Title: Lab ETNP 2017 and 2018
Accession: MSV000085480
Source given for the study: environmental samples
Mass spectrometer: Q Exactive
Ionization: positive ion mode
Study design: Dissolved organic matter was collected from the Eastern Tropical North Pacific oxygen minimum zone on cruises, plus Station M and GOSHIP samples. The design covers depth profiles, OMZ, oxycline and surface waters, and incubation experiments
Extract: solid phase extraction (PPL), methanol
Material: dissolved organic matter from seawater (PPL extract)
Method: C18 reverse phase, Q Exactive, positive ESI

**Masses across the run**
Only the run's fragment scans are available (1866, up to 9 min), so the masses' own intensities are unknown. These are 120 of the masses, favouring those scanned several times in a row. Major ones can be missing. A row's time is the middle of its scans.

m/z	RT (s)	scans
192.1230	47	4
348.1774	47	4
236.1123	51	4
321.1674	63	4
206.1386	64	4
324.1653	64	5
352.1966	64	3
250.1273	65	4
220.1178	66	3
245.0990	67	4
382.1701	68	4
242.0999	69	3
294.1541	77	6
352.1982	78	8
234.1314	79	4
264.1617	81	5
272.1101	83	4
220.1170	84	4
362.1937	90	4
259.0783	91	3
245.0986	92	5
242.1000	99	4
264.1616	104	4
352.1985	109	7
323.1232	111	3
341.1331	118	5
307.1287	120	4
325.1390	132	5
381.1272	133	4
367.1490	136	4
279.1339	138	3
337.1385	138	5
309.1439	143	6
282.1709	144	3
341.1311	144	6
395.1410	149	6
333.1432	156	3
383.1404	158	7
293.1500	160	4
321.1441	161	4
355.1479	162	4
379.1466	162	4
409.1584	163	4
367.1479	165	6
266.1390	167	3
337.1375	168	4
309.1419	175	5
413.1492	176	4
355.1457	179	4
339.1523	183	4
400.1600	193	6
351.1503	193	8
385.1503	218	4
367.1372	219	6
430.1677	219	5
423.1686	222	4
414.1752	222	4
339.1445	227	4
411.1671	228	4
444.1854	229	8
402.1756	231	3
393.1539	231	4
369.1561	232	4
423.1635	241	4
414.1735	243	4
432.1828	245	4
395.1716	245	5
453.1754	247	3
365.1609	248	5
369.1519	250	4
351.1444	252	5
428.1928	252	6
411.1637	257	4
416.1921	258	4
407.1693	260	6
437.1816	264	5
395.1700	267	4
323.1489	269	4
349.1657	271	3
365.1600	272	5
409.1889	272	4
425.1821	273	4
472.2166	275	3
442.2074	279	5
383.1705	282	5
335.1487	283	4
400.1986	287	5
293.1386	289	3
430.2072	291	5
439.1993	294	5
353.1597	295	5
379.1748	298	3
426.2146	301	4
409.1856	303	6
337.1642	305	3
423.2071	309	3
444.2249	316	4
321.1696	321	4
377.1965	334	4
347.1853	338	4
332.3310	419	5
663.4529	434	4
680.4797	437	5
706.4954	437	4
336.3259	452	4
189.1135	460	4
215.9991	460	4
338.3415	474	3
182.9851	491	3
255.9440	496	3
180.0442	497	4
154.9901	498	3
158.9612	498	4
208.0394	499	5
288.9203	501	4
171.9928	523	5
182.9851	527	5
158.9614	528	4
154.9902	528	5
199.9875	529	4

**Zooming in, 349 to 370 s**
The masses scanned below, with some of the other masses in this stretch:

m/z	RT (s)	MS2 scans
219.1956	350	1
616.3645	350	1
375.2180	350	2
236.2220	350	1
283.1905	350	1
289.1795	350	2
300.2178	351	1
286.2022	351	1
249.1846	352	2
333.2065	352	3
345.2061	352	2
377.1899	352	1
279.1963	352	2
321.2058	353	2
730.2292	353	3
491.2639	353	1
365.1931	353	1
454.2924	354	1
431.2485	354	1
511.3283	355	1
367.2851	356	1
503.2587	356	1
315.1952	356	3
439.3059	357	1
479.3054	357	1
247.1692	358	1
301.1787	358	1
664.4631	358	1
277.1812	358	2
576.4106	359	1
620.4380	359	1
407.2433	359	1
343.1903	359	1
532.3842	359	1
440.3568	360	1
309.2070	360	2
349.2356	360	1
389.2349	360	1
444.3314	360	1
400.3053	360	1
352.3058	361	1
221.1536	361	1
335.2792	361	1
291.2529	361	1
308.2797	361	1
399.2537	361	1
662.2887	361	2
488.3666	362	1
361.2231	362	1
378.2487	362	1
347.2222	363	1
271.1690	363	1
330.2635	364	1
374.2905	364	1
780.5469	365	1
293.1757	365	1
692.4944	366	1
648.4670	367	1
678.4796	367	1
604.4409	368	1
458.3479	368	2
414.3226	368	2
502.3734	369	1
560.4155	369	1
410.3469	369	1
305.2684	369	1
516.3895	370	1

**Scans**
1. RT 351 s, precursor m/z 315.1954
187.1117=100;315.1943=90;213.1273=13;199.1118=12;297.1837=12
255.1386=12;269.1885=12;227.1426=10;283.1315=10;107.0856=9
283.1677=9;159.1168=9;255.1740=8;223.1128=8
The ion is C20H27O3+.
Peak assignments: m/z 315.1943 precursor; m/z 297.1837 C20H25O2+ (H2O lost); m/z 255.1740 C18H23O+ (C2H4O2 lost); m/z 255.1386 C17H19O2+ (C3H8O lost); m/z 227.1426 C16H19O+ (C4H8O2 lost); m/z 213.1273 C15H17O+; m/z 199.1118 C14H15O+; m/z 187.1117 C13H15O+; m/z 159.1168 C12H15+; m/z 107.0856 C8H11+

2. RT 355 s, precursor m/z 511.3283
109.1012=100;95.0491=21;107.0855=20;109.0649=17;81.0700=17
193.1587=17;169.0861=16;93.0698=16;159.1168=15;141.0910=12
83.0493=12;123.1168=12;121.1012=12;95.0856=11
Ion C28H47O8+, likely [M+H]+ of C28H46O8; structure open.
Peak assignments: m/z 193.1587 C13H21O+; m/z 169.0861 C9H13O3+; m/z 159.1168 C12H15+; m/z 141.0910 C8H13O2+; m/z 123.1168 C9H15+; m/z 121.1012 C9H13+; m/z 109.1012 C8H13+; m/z 109.0649 C7H9O+; m/z 107.0855 C8H11+; m/z 95.0856 C7H11+; m/z 95.0491 C6H7O+; m/z 93.0698 C7H9+; m/z 83.0493 C5H7O+; m/z 81.0700 C6H9+

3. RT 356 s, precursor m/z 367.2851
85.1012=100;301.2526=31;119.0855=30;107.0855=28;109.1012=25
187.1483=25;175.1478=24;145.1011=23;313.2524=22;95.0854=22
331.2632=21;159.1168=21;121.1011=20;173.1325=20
Ion C22H39O4+, likely [M+H]+ of C22H38O4; structure open.
Peak assignments: m/z 331.2632 C22H35O2+ (2 H2O lost); m/z 313.2524 C22H33O+ (3 H2O lost); m/z 301.2526 C21H33O+; m/z 187.1483 C14H19+; m/z 175.1478 C13H19+; m/z 173.1325 C13H17+; m/z 159.1168 C12H15+; m/z 145.1011 C11H13+; m/z 121.1011 C9H13+; m/z 119.0855 C9H11+; m/z 109.1012 C8H13+; m/z 107.0855 C8H11+; m/z 95.0854 C7H11+; m/z 85.1012 C6H13+

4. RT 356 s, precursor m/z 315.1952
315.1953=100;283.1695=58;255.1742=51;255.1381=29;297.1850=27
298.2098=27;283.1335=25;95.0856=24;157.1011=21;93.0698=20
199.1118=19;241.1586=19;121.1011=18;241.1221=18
The ion is C20H27O3+.
Peak assignments: m/z 315.1953 precursor; m/z 297.1850 C20H25O2+ (H2O lost); m/z 283.1695 C19H23O2+ (CH4O lost); m/z 255.1742 C18H23O+ (C2H4O2 lost); m/z 255.1381 C17H19O2+ (C3H8O lost); m/z 241.1586 C17H21O+ (C3H6O2 lost); m/z 241.1221 C16H17O2+ (C4H10O lost); m/z 199.1118 C14H15O+; m/z 157.1011 C12H13+; m/z 121.1011 C9H13+; m/z 95.0856 C7H11+; m/z 93.0698 C7H9+

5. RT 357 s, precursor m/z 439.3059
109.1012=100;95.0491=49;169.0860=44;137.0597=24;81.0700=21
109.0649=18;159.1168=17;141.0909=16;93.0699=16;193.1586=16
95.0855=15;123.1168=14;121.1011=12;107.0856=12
Ion C25H43O6+, likely [M+H]+ of C25H42O6; structure open.
Peak assignments: m/z 193.1586 C13H21O+; m/z 169.0860 C9H13O3+; m/z 159.1168 C12H15+; m/z 141.0909 C8H13O2+; m/z 137.0597 C8H9O2+; m/z 123.1168 C9H15+; m/z 121.1011 C9H13+; m/z 109.1012 C8H13+; m/z 109.0649 C7H9O+; m/z 107.0856 C8H11+; m/z 95.0855 C7H11+; m/z 95.0491 C6H7O+; m/z 93.0699 C7H9+; m/z 81.0700 C6H9+

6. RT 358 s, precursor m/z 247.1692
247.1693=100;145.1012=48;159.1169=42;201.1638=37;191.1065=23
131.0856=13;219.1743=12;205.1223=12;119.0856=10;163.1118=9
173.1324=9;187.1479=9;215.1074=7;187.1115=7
The ion is C16H23O2+.
Peak assignments: m/z 247.1693 precursor; m/z 219.1743 C15H23O+ (CO lost); m/z 205.1223 C13H17O2+ (C3H6 lost); m/z 201.1638 C15H21+ (CH2O2 lost); m/z 191.1065 C12H15O2+ (C4H8 lost); m/z 187.1479 C14H19+ (C2H4O2 lost); m/z 187.1115 C13H15O+ (C3H8O lost); m/z 173.1324 C13H17+ (C3H6O2 lost); m/z 163.1118 C11H15O+ (C5H8O lost); m/z 159.1169 C12H15+ (C4H8O2 lost); m/z 145.1012 C11H13+; m/z 131.0856 C10H11+; m/z 119.0856 C9H11+

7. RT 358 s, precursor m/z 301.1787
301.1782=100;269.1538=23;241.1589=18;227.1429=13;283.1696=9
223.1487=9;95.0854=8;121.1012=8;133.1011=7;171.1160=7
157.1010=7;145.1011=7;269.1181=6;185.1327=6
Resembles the [M+H]+ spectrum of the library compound (CC1=C2CCC(C)C3(COC(c4ccoc4)C3=O)C2CC(=O)C1, m/z 315.1591); the precursor differs by +H2 -O. So [M+H]+ of C19H24O3. The scaffold is a hypothesis.
Peak assignments: m/z 301.1782 precursor; m/z 283.1696 C19H23O2+ (H2O lost); m/z 269.1538 C18H21O2+ (CH4O lost); m/z 241.1589 C17H21O+ (C2H4O2 lost); m/z 227.1429 C16H19O+ (C3H6O2 lost); m/z 223.1487 C17H19+ (C2H6O3 lost); m/z 185.1327 C14H17+; m/z 171.1160 C13H15+; m/z 157.1010 C12H13+; m/z 145.1011 C11H13+; m/z 133.1011 C10H13+; m/z 121.1012 C9H13+; m/z 95.0854 C7H11+

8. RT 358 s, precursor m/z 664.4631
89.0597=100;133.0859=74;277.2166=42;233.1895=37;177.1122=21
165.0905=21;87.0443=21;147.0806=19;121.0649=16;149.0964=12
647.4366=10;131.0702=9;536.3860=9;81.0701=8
Ion C34H66NO11+, likely [M+NH4]+ of C34H62O11; structure open.
Peak assignments: m/z 647.4366 C34H63O11+ (NH3 lost); m/z 277.2166 C18H29O2+; m/z 233.1895 C16H25O+; m/z 177.1122 C8H17O4+; m/z 165.0905 C10H13O2+; m/z 149.0964 C10H13O+; m/z 147.0806 C10H11O+; m/z 133.0859 C6H13O3+; m/z 131.0702 C6H11O3+; m/z 121.0649 C8H9O+; m/z 89.0597 C4H9O2+; m/z 87.0443 C4H7O2+; m/z 81.0701 C6H9+
Ranked candidates for C34H62O11 [M+NH4]+: Oxtoxynol-10, CC(C)(C)CC(C)(C)c1ccc(OCCOCCOCCOCCOCCOCCOCCOCCOCCOCCO)cc1: 0.48; CCCCCCCCc1ccc(OCCOCCOCCOCCOCCOCCOCCOCCOCCOCCO)cc1: 0.10; other: 0.42

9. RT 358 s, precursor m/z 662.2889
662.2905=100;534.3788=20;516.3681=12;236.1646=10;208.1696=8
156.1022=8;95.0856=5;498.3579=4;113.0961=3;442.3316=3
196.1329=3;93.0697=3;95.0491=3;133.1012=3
Fragments with one fitting formula: 156.1022 C8H14NO2+, 133.1012 C10H13+, 113.0961 C7H13O+, 95.0856 C7H11+, 95.0491 C6H7O+, 93.0697 C7H9+.

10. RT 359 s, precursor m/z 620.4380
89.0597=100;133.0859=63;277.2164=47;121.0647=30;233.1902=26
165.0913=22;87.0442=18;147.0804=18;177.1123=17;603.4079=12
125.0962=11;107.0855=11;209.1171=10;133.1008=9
Tentatively CCCCCCCCc1ccc(OCCOCCOCCOCCOCCOCCOCCOCCOCCO)cc1 or a related isomer (C32H58O10, [M+NH4]+).
Peak assignments: m/z 603.4079 C32H59O10+ (NH3 lost); m/z 277.2164 C18H29O2+; m/z 233.1902 C16H25O+; m/z 209.1171 C12H17O3+; m/z 177.1123 C8H17O4+; m/z 165.0913 C10H13O2+; m/z 147.0804 C10H11O+; m/z 133.1008 C10H13+; m/z 133.0859 C6H13O3+; m/z 125.0962 C8H13O+; m/z 121.0647 C8H9O+; m/z 107.0855 C8H11+; m/z 89.0597 C4H9O2+; m/z 87.0442 C4H7O2+
Ranked candidates for C32H58O10 [M+NH4]+: CCCCCCCCc1ccc(OCCOCCOCCOCCOCCOCCOCCOCCOCCO)cc1: 0.18; Igepal CA, CC(C)(C)CC(C)(C)c1ccc(OCCOCCOCCOCCOCCOCCOCCOCCOCCO)cc1: 0.17; other: 0.65

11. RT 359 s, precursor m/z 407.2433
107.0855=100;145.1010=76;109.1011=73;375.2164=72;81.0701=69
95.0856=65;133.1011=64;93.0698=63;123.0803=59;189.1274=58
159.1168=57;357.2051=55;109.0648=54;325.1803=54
Ion C23H35O6+, likely [M+H]+ of C23H34O6; structure open.
Peak assignments: m/z 375.2164 C22H31O5+ (CH4O lost); m/z 357.2051 C22H29O4+; m/z 325.1803 C21H25O3+; m/z 189.1274 C13H17O+; m/z 159.1168 C12H15+; m/z 145.1010 C11H13+; m/z 133.1011 C10H13+; m/z 123.0803 C8H11O+; m/z 109.1011 C8H13+; m/z 109.0648 C7H9O+; m/z 107.0855 C8H11+; m/z 95.0856 C7H11+; m/z 93.0698 C7H9+; m/z 81.0701 C6H9+
Ranked candidates for C23H34O6 [M+H]+: COC1=CC(C)C2CC3OC(=O)CC4C(C)C(OC)C(OC)C(C2(C)C1=O)C34C: 0.14; COC1=CC(C)C2CC3OC(OC)CC4C(C)C5OCOC5C(C2(C)C1=O)C34C (in silico): 0.08; C=C1C(=O)CC2OC(=O)C(=C(O)C2CC)CCC2(C)CC(C)C(O2)C(C)C1OC: 0.03; other: 0.75

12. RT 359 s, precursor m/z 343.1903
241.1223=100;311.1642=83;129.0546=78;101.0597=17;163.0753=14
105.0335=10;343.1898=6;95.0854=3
The ion is C21H27O4+.
Peak assignments: m/z 343.1898 precursor; m/z 311.1642 C20H23O3+ (CH4O lost); m/z 241.1223 C16H17O2+; m/z 163.0753 C10H11O2+; m/z 129.0546 C6H9O3+; m/z 105.0335 C7H5O+; m/z 101.0597 C5H9O2+

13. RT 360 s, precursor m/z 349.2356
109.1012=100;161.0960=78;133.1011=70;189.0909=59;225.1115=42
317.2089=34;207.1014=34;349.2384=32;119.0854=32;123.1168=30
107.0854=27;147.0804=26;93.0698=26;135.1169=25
The ion is C21H33O4+.
Peak assignments: m/z 349.2384 precursor; m/z 225.1115 C12H17O4+; m/z 207.1014 C12H15O3+; m/z 189.0909 C12H13O2+; m/z 161.0960 C11H13O+; m/z 147.0804 C10H11O+; m/z 135.1169 C10H15+; m/z 133.1011 C10H13+; m/z 123.1168 C9H15+; m/z 119.0854 C9H11+; m/z 109.1012 C8H13+; m/z 107.0854 C8H11+; m/z 93.0698 C7H9+

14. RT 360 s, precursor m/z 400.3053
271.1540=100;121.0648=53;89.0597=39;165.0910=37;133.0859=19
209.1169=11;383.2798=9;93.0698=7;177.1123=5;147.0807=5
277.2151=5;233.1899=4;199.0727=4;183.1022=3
The ion is C22H42NO5+. Likely class: Benzene and substituted derivatives.
Peak assignments: m/z 383.2798 C22H39O5+ (NH3 lost); m/z 271.1540 C14H23O5+; m/z 209.1169 C12H17O3+; m/z 165.0910 C10H13O2+; m/z 147.0807 C10H11O+; m/z 121.0648 C8H9O+; m/z 93.0698 C7H9+

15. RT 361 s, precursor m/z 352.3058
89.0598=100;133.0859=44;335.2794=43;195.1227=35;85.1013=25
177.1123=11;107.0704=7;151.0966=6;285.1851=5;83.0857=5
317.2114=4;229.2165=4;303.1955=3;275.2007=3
Ion C18H42NO5+, likely [M+NH4]+ of C18H38O5; structure open. Likely class: Organooxygen compounds.
Peak assignments: m/z 335.2794 C18H39O5+ (NH3 lost); m/z 195.1227 C8H19O5+; m/z 151.0966 C6H15O4+; m/z 107.0704 C4H11O3+; m/z 85.1013 C6H13+; m/z 83.0857 C6H11+
Ranked candidates for C18H38O5 [M+NH4]+: 2-[2-[2-(2-decoxyethoxy)ethoxy]ethoxy]ethanol, CCCCCCCCCCOCCOCCOCCOCCO: 0.37; 2-[2-[2-[2-(8-methylnonoxy)ethoxy]ethoxy]ethoxy]ethanol, CC(C)CCCCCCCOCCOCCOCCOCCO: 0.05; other: 0.58

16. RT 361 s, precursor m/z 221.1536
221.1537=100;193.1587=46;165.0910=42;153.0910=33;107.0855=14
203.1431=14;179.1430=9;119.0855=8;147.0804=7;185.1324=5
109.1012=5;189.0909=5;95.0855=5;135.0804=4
The ion is C14H21O2+.
Peak assignments: m/z 221.1537 precursor; m/z 203.1431 C14H19O+ (H2O lost); m/z 193.1587 C13H21O+ (CO lost); m/z 185.1324 C14H17+ (2 H2O lost); m/z 179.1430 C12H19O+ (C2H2O lost); m/z 165.0910 C10H13O2+ (C4H8 lost); m/z 153.0910 C9H13O2+ (C5H8 lost); m/z 147.0804 C10H11O+ (C4H10O lost); m/z 135.0804 C9H11O+ (C5H10O lost); m/z 119.0855 C9H11+; m/z 109.1012 C8H13+; m/z 107.0855 C8H11+; m/z 95.0855 C7H11+

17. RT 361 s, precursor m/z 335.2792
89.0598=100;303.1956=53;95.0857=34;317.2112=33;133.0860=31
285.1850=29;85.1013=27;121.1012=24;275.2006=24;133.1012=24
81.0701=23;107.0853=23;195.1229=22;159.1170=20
Elutes with scan 15, and together they fit one molecule, C18H38O5, as [M+NH4]+ there and [M+H]+ here. So this ion is probably C18H39O5+.
Peak assignments: m/z 195.1229 C8H19O5+; m/z 159.1170 C12H15+; m/z 133.1012 C10H13+; m/z 121.1012 C9H13+; m/z 107.0853 C8H11+; m/z 95.0857 C7H11+; m/z 85.1013 C6H13+; m/z 81.0701 C6H9+

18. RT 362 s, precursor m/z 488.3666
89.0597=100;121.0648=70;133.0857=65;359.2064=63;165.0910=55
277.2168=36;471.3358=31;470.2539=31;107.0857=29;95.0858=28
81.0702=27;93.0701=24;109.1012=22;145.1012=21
Fragments with one fitting formula: 145.1012 C11H13+, 121.0648 C8H9O+, 109.1012 C8H13+, 107.0857 C8H11+, 95.0858 C7H11+, 93.0701 C7H9+, 89.0597 C4H9O2+, 81.0702 C6H9+.

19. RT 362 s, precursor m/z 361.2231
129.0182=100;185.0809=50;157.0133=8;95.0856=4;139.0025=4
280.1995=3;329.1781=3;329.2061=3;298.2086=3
Tributyl citrate, CCCCOC(=O)CC(O)(CC(=O)OCCCC)C(=O)OCCCC or a close isomer (C18H32O7, [M+H]+). Likely class: Carboxylic acids and derivatives.
Peak assignments: m/z 185.0809 C9H13O4+; m/z 157.0133 C6H5O5+; m/z 129.0182 C5H5O4+
Ranked candidates for C18H32O7 [M+H]+: Tributyl citrate, CCCCOC(=O)CC(O)(CC(=O)OCCCC)C(=O)OCCCC: 0.29; tris(2-methylpropyl) 2-hydroxypropane-1,2,3-tricarboxylate, CC(C)COC(=O)CC(O)(CC(=O)OCC(C)C)C(=O)OCC(C)C: 0.04; other: 0.67

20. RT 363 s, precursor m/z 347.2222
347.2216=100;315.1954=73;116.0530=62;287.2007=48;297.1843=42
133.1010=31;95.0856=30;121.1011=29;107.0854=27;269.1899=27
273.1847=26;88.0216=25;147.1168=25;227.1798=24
The ion is C21H31O4+.
Peak assignments: m/z 347.2216 precursor; m/z 315.1954 C20H27O3+ (CH4O lost); m/z 297.1843 C20H25O2+; m/z 287.2007 C19H27O2+ (C2H4O2 lost); m/z 273.1847 C18H25O2+ (C3H6O2 lost); m/z 269.1899 C19H25O+ (C2H6O3 lost); m/z 227.1798 C17H23+; m/z 147.1168 C11H15+; m/z 133.1010 C10H13+; m/z 121.1011 C9H13+; m/z 107.0854 C8H11+; m/z 95.0856 C7H11+

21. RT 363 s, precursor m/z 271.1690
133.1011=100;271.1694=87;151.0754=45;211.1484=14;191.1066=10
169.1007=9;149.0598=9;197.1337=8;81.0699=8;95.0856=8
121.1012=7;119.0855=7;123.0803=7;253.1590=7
The ion is C18H23O2+.
Peak assignments: m/z 271.1694 precursor; m/z 253.1590 C18H21O+ (H2O lost); m/z 211.1484 C16H19+ (C2H4O2 lost); m/z 191.1066 C12H15O2+ (C6H8 lost); m/z 169.1007 C13H13+; m/z 151.0754 C9H11O2+; m/z 149.0598 C9H9O2+; m/z 133.1011 C10H13+; m/z 123.0803 C8H11O+; m/z 121.1012 C9H13+; m/z 119.0855 C9H11+; m/z 95.0856 C7H11+; m/z 81.0699 C6H9+

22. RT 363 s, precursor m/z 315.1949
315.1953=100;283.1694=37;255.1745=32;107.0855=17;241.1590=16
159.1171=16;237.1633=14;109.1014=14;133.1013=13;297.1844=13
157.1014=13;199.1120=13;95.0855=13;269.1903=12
The ion is C20H27O3+.
Peak assignments: m/z 315.1953 precursor; m/z 297.1844 C20H25O2+ (H2O lost); m/z 283.1694 C19H23O2+ (CH4O lost); m/z 269.1903 C19H25O+ (CH2O2 lost); m/z 255.1745 C18H23O+ (C2H4O2 lost); m/z 241.1590 C17H21O+ (C3H6O2 lost); m/z 237.1633 C18H21+ (C2H6O3 lost); m/z 199.1120 C14H15O+; m/z 159.1171 C12H15+; m/z 157.1014 C12H13+; m/z 133.1013 C10H13+; m/z 109.1014 C8H13+; m/z 107.0855 C8H11+; m/z 95.0855 C7H11+

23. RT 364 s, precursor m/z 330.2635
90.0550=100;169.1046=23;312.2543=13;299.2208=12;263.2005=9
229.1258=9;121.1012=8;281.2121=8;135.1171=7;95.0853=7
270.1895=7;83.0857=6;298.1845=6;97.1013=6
Ion C18H36NO4+, likely [M+H]+ of C18H35NO4; structure open. Likely class: Carboxylic acids and derivatives.
Peak assignments: m/z 312.2543 C18H34NO3+ (H2O lost); m/z 299.2208 C17H31O4+ (CH5N lost); m/z 281.2121 C17H29O3+; m/z 263.2005 C17H27O2+; m/z 135.1171 C10H15+; m/z 121.1012 C9H13+; m/z 97.1013 C7H13+; m/z 95.0853 C7H11+; m/z 90.0550 C3H8NO2+; m/z 83.0857 C6H11+

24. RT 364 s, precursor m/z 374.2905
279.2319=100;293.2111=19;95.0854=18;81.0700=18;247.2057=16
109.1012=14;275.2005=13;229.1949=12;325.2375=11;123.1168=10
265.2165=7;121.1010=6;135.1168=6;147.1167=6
Ion C20H40NO5+, likely [M+NH4]+ of C20H36O5; structure open.
Peak assignments: m/z 325.2375 C19H33O4+; m/z 293.2111 C18H29O3+; m/z 279.2319 C18H31O2+; m/z 275.2005 C18H27O2+; m/z 265.2165 C17H29O2+; m/z 247.2057 C17H27O+; m/z 229.1949 C17H25+; m/z 147.1167 C11H15+; m/z 135.1168 C10H15+; m/z 123.1168 C9H15+; m/z 121.1010 C9H13+; m/z 109.1012 C8H13+; m/z 95.0854 C7H11+; m/z 81.0700 C6H9+

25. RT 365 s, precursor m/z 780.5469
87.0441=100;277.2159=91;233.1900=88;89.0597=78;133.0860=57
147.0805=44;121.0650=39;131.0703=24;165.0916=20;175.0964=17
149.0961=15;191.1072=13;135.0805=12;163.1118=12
Ion C40H78NO13+, likely [M+NH4]+ of C40H74O13; structure open.
Peak assignments: m/z 277.2159 C18H29O2+; m/z 233.1900 C16H25O+; m/z 191.1072 C12H15O2+; m/z 175.0964 C8H15O4+; m/z 165.0916 C10H13O2+; m/z 163.1118 C11H15O+; m/z 149.0961 C10H13O+; m/z 147.0805 C10H11O+; m/z 135.0805 C9H11O+; m/z 133.0860 C6H13O3+; m/z 131.0703 C6H11O3+; m/z 121.0650 C8H9O+; m/z 89.0597 C4H9O2+; m/z 87.0441 C4H7O2+

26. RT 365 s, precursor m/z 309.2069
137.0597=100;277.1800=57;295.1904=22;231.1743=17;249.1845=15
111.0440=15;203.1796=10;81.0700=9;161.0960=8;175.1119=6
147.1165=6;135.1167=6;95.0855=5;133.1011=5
Ion C18H29O4+, likely [M+H]+ of C18H28O4; structure open.
Peak assignments: m/z 295.1904 C17H27O4+ (CH2 lost); m/z 277.1800 C17H25O3+ (CH4O lost); m/z 249.1845 C16H25O2+ (C2H4O2 lost); m/z 231.1743 C16H23O+ (C2H6O3 lost); m/z 203.1796 C15H23+; m/z 175.1119 C12H15O+; m/z 161.0960 C11H13O+; m/z 147.1165 C11H15+; m/z 137.0597 C8H9O2+; m/z 135.1167 C10H15+; m/z 133.1011 C10H13+; m/z 111.0440 C6H7O2+; m/z 95.0855 C7H11+; m/z 81.0700 C6H9+

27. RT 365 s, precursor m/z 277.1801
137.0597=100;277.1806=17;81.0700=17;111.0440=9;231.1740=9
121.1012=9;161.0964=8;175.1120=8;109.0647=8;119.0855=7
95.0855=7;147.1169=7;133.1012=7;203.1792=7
The ion is C17H25O3+.
Peak assignments: m/z 277.1806 precursor; m/z 231.1740 C16H23O+ (CH2O2 lost); m/z 203.1792 C15H23+ (C2H2O3 lost); m/z 175.1120 C12H15O+; m/z 161.0964 C11H13O+; m/z 147.1169 C11H15+; m/z 137.0597 C8H9O2+; m/z 133.1012 C10H13+; m/z 121.1012 C9H13+; m/z 119.0855 C9H11+; m/z 111.0440 C6H7O2+; m/z 109.0647 C7H9O+; m/z 95.0855 C7H11+; m/z 81.0700 C6H9+

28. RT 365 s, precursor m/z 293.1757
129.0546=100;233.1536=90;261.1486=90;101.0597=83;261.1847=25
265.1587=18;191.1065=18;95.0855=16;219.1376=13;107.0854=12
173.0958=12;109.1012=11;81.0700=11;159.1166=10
Ion C17H25O4+, likely [M+H]+ of C17H24O4; structure open.
Peak assignments: m/z 261.1486 C16H21O3+ (CH4O lost); m/z 233.1536 C15H21O2+ (C2H4O2 lost); m/z 219.1376 C14H19O2+ (C3H6O2 lost); m/z 191.1065 C12H15O2+; m/z 173.0958 C12H13O+; m/z 159.1166 C12H15+; m/z 129.0546 C6H9O3+; m/z 109.1012 C8H13+; m/z 107.0854 C8H11+; m/z 101.0597 C5H9O2+; m/z 95.0855 C7H11+; m/z 81.0700 C6H9+
Ranked candidates for C17H24O4 [M+H]+: COC(=O)CCCC(=O)c1cc(C(C)C)c(OC)cc1C: 0.11; methyl 5-(4-ethoxy-2,3,6-trimethylphenyl)-5-oxopentanoate, CCOc1cc(C)c(C(=O)CCCC(=O)OC)c(C)c1C: 0.06; other: 0.83

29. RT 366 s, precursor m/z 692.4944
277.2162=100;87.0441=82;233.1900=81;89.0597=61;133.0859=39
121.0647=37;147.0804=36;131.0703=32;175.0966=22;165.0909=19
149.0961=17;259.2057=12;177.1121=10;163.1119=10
Ion C36H70NO11+, likely [M+NH4]+ of C36H66O11; structure open.
Peak assignments: m/z 277.2162 C18H29O2+; m/z 259.2057 C18H27O+; m/z 233.1900 C16H25O+; m/z 177.1121 C8H17O4+; m/z 175.0966 C8H15O4+; m/z 165.0909 C10H13O2+; m/z 163.1119 C11H15O+; m/z 149.0961 C10H13O+; m/z 147.0804 C10H11O+; m/z 133.0859 C6H13O3+; m/z 131.0703 C6H11O3+; m/z 121.0647 C8H9O+; m/z 89.0597 C4H9O2+; m/z 87.0441 C4H7O2+
Ranked candidates for C36H66O11 [M+NH4]+: CCCCCCCCCc1ccc(OCCOCCOCCOCCOCCOCCOCCOCCOCCOCCOC)cc1: 0.10; other: 0.90

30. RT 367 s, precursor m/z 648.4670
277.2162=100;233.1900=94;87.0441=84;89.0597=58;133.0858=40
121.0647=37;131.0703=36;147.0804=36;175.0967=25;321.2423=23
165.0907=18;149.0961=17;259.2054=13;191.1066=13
Ion C34H66NO10+, likely [M+NH4]+ of C34H62O10; structure open.
Peak assignments: m/z 321.2423 C20H33O3+; m/z 277.2162 C18H29O2+; m/z 259.2054 C18H27O+; m/z 233.1900 C16H25O+; m/z 191.1066 C12H15O2+; m/z 175.0967 C8H15O4+; m/z 165.0907 C10H13O2+; m/z 149.0961 C10H13O+; m/z 147.0804 C10H11O+; m/z 131.0703 C6H11O3+; m/z 121.0647 C8H9O+; m/z 87.0441 C4H7O2+

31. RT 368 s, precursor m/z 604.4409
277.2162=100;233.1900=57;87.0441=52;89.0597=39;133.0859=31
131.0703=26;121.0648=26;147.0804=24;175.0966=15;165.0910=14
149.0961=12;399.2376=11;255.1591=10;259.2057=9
Ion C32H62NO9+, likely [M+NH4]+ of C32H58O9; structure open.
Peak assignments: m/z 277.2162 C18H29O2+; m/z 259.2057 C18H27O+; m/z 255.1591 C14H23O4+; m/z 233.1900 C16H25O+; m/z 175.0966 C8H15O4+; m/z 165.0910 C10H13O2+; m/z 149.0961 C10H13O+; m/z 147.0804 C10H11O+; m/z 131.0703 C6H11O3+; m/z 121.0648 C8H9O+; m/z 87.0441 C4H7O2+

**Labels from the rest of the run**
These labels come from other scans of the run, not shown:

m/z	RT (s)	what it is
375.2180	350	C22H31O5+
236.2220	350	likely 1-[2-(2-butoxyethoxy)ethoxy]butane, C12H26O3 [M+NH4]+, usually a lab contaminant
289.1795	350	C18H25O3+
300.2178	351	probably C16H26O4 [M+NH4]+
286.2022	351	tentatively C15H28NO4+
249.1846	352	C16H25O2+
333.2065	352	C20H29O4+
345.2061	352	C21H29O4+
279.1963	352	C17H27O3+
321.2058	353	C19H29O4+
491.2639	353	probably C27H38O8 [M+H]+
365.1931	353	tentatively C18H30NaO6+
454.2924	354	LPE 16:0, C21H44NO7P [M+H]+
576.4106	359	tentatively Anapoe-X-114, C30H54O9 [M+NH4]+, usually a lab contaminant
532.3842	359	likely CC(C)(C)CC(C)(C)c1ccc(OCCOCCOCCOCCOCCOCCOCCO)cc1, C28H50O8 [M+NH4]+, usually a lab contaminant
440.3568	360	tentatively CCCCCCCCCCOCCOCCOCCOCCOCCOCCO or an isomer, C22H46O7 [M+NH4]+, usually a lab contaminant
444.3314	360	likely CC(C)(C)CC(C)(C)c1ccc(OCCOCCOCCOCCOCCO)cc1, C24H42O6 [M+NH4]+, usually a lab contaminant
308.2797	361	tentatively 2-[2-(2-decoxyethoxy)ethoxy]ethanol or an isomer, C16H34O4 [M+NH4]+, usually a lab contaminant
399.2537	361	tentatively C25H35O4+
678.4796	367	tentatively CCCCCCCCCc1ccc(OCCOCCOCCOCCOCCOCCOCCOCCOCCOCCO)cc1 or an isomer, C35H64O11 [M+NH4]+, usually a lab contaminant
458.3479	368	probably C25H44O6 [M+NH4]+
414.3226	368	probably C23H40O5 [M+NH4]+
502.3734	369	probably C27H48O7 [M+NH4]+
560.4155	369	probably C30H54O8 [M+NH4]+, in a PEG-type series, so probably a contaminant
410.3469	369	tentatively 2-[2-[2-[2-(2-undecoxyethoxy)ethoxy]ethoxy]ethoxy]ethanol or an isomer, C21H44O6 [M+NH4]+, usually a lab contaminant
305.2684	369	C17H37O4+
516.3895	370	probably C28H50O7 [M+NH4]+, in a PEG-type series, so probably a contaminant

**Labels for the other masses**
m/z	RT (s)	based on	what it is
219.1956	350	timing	probably [M+H]+ of the molecule that gives 236.2220 (likely 1-[2-(2-butoxyethoxy)ethoxy]butane), usually a lab contaminant
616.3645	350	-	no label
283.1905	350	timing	probably [M+H]+ of the molecule that gives 300.2178 (C16H26O4)
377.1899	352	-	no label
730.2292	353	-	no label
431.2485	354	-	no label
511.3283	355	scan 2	probably C28H46O8 [M+H]+
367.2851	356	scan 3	probably C22H38O4 [M+H]+
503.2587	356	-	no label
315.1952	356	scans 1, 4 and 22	C20H27O3+
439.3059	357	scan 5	probably C25H42O6 [M+H]+
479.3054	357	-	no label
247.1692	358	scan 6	C16H23O2+
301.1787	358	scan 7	probably C19H24O3 [M+H]+
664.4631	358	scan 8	probably C34H62O11 [M+NH4]+
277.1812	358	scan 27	C17H25O3+
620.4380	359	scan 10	tentatively CCCCCCCCc1ccc(OCCOCCOCCOCCOCCOCCOCCOCCOCCO)cc1 or an isomer, C32H58O10 [M+NH4]+, usually a lab contaminant
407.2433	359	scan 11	probably C23H34O6 [M+H]+
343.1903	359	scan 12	C21H27O4+
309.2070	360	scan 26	probably C18H28O4 [M+H]+
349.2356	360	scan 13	C21H33O4+
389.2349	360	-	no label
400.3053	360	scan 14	C22H42NO5+
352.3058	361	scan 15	probably C18H38O5 [M+NH4]+
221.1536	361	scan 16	C14H21O2+
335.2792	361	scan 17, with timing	probably [M+H]+ of the molecule that gives 352.3058 (C18H38O5)
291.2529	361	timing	probably [M+H]+ of the molecule that gives 308.2797 (tentatively 2-[2-(2-decoxyethoxy)ethoxy]ethanol or an isomer), usually a lab contaminant
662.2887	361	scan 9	no label
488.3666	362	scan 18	no label
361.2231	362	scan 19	Tributyl citrate or an isomer, C18H32O7 [M+H]+, usually a lab contaminant
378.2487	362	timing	probably [M+NH4]+ of the molecule that gives 361.2231 (Tributyl citrate or an isomer), usually a lab contaminant
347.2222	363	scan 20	C21H31O4+
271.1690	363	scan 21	C18H23O2+
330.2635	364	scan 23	probably C18H35NO4 [M+H]+
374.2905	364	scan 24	probably C20H36O5 [M+NH4]+
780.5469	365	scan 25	probably C40H74O13 [M+NH4]+
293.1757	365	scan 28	probably C17H24O4 [M+H]+
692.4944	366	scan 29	probably C36H66O11 [M+NH4]+, in a PEG-type series, so probably a contaminant
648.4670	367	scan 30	probably C34H62O10 [M+NH4]+, in a PEG-type series, so probably a contaminant
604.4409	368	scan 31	probably C32H58O9 [M+NH4]+, in a PEG-type series, so probably a contaminant

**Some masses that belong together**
- At 350 s, 2 masses probably come from one molecule, likely 1-[2-(2-butoxyethoxy)ethoxy]butane (C12H26O3), usually a lab contaminant: 236.2220 [M+NH4]+ and 219.1956 [M+H]+.
- At 351 s, 2 masses probably come from one molecule, C16H26O4: 300.2178 [M+NH4]+ and 283.1905 [M+H]+.
- At 361 s, 2 masses probably come from one molecule, C18H38O5: 352.3058 [M+NH4]+ and 335.2792 [M+H]+.
- At 361 s, 2 masses probably come from one molecule, tentatively 2-[2-(2-decoxyethoxy)ethoxy]ethanol or an isomer (C16H34O4), usually a lab contaminant: 308.2797 [M+NH4]+ and 291.2529 [M+H]+.
- At 362 s, 2 masses probably come from one molecule, Tributyl citrate or an isomer (C18H32O7), usually a lab contaminant: 361.2231 [M+H]+ and 378.2487 [M+NH4]+.